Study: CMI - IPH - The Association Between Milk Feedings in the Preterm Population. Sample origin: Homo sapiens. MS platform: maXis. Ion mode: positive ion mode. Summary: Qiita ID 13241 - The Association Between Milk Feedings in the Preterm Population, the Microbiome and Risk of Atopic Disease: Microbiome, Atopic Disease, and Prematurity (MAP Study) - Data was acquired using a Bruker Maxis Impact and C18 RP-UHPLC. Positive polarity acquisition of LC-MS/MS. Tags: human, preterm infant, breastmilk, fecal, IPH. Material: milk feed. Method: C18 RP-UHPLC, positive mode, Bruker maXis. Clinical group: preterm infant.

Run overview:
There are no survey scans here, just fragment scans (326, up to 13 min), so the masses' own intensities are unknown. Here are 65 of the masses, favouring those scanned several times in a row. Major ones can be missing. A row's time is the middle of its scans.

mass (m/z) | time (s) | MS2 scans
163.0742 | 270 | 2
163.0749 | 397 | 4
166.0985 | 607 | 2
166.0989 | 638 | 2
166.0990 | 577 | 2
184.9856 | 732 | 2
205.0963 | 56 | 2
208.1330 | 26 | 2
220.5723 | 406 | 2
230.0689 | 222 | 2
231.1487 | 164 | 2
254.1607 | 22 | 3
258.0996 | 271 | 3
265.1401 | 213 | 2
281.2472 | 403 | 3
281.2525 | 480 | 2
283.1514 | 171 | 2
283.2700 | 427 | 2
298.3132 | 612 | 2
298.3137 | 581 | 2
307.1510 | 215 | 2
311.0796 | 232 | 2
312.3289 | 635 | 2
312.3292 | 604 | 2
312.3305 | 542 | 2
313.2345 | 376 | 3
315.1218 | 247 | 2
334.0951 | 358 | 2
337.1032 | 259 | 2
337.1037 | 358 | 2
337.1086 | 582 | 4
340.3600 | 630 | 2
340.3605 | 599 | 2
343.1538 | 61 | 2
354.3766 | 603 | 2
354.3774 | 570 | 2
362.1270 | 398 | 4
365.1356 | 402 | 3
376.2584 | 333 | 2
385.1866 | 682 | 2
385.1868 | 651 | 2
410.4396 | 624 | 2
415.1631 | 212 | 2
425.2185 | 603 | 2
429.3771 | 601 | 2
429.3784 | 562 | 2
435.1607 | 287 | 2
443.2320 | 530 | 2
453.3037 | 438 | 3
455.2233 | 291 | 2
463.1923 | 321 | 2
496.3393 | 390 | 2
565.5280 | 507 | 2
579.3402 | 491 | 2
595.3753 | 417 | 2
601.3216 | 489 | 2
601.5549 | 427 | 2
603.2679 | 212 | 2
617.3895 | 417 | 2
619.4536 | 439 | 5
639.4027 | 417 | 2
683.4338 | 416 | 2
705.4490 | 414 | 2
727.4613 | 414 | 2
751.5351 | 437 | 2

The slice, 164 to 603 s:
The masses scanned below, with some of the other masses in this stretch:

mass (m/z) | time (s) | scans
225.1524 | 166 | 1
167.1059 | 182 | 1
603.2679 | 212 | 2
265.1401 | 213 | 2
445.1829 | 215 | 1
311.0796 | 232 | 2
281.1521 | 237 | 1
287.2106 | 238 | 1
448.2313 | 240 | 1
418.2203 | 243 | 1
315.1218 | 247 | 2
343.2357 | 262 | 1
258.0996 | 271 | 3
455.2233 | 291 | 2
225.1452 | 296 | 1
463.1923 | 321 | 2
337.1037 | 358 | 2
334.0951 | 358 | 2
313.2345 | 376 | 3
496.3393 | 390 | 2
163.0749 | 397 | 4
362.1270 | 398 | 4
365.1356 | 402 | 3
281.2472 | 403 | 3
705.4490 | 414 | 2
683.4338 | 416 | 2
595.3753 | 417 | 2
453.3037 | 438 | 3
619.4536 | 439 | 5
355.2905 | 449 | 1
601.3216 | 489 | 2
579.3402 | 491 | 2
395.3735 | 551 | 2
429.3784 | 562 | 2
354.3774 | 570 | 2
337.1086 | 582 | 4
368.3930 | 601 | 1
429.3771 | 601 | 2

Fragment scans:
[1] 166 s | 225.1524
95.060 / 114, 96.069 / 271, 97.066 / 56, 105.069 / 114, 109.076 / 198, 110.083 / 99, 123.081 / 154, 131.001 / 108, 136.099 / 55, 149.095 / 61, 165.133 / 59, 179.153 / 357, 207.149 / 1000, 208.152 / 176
No confident match or formula.

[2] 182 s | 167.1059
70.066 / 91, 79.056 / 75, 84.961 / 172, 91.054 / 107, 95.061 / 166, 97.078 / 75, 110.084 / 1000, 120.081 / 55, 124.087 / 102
Low-mass fragments fit 120.081 C8H10N+, 95.061 C5H7N2+, 91.054 C7H7+.

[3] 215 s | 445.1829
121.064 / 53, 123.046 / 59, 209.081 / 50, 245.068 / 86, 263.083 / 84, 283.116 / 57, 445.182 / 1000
Tentative composition C22H30NaO8+. This ion alone may not settle the call.

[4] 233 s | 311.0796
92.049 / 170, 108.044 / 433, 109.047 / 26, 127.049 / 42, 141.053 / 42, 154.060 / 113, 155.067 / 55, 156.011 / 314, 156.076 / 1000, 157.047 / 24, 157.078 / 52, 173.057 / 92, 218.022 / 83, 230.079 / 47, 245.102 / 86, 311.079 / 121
[M+H]+ of C12H14N4O4S, probably Sulfadimethoxine, COc1cc(NS(=O)(=O)c2ccc(N)cc2)nc(OC)n1. Estimated probability 0.79. Likely class: Benzene and substituted derivatives.
Fragment ions: 92.049: C6H6N+ (*c1ccc(N)cc1) | 108.044: C6H6NO+ | 127.049: C5H7N2O2+ | 154.060: C6H8N3O2+ (*Nc1cc(OC)nc(OC)n1) | 156.011: C6H6NO2S+ (*S(=O)(=O)c1ccc(N)cc1) | 156.076: C6H10N3O2+ (*Nc1cc(OC)nc(OC)n1) | 218.022: C6H8N3O4S+ (*S(=O)(=O)Nc1cc(OC)nc(OC)n1) | 245.102: C12H13N4O2+ loss of H2O2S | 311.079: C12H15N4O4S+ (precursor)
Structure candidates for C12H14N4O4S [M+H]+, most likely first: 0.79 Sulfadimethoxine, COc1cc(NS(=O)(=O)c2ccc(N)cc2)nc(OC)n1 | 0.09 sulphamoprine, COc1cc(OC)nc(NS(=O)(=O)c2ccc(N)cc2)n1 | 0.05 Sulfadoxine, COc1ncnc(NS(=O)(=O)c2ccc(N)cc2)c1OC | 0.07 not listed

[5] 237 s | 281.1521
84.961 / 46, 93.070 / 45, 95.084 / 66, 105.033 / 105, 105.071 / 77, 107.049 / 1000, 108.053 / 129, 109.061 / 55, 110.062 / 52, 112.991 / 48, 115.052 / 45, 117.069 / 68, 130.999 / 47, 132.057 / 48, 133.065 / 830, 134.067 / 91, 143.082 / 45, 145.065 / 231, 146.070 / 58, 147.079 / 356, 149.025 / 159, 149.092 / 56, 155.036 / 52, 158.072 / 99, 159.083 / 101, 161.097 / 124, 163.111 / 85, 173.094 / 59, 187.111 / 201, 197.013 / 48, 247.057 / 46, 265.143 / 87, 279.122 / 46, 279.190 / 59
Tentative composition C19H21O2+. Estimated probability 0.80.
Fragment ions: 93.070: C7H9+ | 95.084: C7H11+ | 105.033: C7H5O+ | 107.049: C7H7O+ | 117.069: C9H9+ | 133.065: C9H9O+ | 145.065: C10H9O+ | 163.111: C11H15O+ | 187.111: C13H15O+ loss of C6H6O

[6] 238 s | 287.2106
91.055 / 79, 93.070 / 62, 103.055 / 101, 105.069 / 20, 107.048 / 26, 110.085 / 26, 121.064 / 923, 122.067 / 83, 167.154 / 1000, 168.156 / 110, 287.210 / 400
Tentative composition C18H27N2O+. Estimated probability 0.73.
Fragment ions: 91.055: C7H7+ | 93.070: C7H9+ | 103.055: C8H7+ | 121.064: C8H9O+ | 167.154: C10H19N2+ | 287.210: C18H27N2O+ (precursor)

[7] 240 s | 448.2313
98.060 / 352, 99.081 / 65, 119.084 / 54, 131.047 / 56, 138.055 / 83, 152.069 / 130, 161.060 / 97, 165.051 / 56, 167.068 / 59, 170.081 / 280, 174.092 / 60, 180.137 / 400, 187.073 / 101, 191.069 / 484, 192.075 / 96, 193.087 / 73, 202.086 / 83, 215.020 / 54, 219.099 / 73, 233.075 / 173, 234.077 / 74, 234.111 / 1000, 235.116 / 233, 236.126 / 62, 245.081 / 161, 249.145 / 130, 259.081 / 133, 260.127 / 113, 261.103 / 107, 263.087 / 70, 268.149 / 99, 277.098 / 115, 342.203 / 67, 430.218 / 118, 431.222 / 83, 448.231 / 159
Mass differences fit H2O to 430.218. Low-mass fragments fit 99.081 C6H11O+, 98.060 C5H8NO+.

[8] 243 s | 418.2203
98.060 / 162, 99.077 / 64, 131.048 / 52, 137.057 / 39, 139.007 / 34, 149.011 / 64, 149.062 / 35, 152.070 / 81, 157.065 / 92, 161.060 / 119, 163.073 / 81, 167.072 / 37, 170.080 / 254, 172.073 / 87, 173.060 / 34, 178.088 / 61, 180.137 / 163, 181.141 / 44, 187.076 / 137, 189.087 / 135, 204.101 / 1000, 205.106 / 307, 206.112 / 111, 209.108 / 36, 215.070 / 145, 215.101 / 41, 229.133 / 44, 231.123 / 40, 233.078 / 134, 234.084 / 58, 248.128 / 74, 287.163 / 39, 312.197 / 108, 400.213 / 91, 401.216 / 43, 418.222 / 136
Candidate ion formulas, none certain: C21H33NNaO6+ 0.15.

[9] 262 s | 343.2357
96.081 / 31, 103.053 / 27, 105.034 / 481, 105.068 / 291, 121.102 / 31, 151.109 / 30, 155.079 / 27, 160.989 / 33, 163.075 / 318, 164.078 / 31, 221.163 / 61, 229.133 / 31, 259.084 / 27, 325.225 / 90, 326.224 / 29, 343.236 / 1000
Mass differences fit H2O to 325.225. Low-mass fragments fit 121.102 C9H13+, 96.081 C6H10N+.

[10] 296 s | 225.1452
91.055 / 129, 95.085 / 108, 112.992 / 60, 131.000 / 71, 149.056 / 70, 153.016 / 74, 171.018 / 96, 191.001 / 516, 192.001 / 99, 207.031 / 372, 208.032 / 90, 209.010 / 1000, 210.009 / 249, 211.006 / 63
No confident match or formula.

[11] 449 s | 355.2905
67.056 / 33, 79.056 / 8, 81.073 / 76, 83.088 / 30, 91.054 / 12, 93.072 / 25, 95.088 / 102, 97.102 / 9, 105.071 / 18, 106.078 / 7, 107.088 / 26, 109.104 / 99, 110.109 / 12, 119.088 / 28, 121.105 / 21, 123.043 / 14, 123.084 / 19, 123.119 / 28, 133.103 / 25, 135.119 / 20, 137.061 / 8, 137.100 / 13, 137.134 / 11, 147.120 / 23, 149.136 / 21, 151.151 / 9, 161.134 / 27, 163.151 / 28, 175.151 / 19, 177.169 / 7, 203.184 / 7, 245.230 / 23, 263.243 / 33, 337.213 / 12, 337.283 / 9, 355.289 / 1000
Low-mass fragments fit 137.061 C8H9O2+, 97.102 C7H13+, 91.054 C7H7+.

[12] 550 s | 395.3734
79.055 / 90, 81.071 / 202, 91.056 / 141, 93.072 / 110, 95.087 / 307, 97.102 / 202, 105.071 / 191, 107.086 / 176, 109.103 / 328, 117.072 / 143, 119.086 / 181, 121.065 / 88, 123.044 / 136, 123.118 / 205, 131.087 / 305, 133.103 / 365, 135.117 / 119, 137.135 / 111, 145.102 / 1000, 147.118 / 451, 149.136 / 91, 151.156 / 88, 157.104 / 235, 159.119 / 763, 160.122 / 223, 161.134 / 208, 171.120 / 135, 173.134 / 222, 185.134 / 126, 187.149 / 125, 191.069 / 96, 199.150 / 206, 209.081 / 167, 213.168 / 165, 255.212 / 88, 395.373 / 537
Low-mass fragments fit 135.117 C10H15+, 121.065 C8H9O+, 119.086 C9H11+, 107.086 C8H11+, 79.055 C6H7+.

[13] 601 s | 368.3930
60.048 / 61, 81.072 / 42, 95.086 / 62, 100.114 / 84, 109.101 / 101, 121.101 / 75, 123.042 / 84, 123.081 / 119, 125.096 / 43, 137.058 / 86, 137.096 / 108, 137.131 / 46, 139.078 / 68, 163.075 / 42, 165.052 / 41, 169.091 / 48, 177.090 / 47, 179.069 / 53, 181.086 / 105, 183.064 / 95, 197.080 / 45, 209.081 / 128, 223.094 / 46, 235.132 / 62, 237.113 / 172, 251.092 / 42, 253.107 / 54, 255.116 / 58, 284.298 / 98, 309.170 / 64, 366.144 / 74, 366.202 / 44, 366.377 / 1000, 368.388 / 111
Low-mass fragments fit 137.096 C9H13O+, 123.081 C8H11O+, 121.101 C9H13+, 109.101 C8H13+, 95.086 C7H11+.

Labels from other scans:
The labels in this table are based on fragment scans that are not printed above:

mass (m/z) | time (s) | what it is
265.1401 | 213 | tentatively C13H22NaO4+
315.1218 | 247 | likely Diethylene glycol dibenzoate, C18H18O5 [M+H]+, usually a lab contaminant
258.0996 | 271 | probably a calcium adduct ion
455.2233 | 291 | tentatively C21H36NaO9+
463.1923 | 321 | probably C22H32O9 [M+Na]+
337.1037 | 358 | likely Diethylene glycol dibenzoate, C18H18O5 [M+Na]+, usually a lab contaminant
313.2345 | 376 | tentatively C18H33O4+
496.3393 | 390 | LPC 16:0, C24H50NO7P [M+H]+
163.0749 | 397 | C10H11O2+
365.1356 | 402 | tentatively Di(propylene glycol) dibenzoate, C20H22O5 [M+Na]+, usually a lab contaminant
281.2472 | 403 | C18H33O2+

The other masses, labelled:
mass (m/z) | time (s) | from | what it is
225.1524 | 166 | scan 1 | not assigned
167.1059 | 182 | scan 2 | not assigned
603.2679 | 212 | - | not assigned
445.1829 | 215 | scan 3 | tentatively C22H30NaO8+
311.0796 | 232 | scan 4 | likely Sulfadimethoxine, C12H14N4O4S [M+H]+, often an added standard
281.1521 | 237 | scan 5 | tentatively C19H21O2+
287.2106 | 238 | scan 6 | tentatively C18H27N2O+
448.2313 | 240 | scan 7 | not assigned
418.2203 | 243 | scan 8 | not assigned
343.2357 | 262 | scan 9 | not assigned
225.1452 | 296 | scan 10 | not assigned
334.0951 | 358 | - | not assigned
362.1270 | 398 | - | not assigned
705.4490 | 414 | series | likely a PEG-type polymer or detergent, in a series 44.026 Da apart in neutral mass
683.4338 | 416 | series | likely a PEG-type polymer or detergent, in a series 44.026 Da apart in neutral mass
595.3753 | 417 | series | likely a PEG-type polymer or detergent, in a series 44.026 Da apart in neutral mass
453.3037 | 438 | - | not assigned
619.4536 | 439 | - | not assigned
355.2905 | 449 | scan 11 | not assigned
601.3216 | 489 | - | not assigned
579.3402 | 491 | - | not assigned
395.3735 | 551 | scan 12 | not assigned
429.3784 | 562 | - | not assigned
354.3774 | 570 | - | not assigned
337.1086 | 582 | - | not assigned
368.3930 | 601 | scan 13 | not assigned
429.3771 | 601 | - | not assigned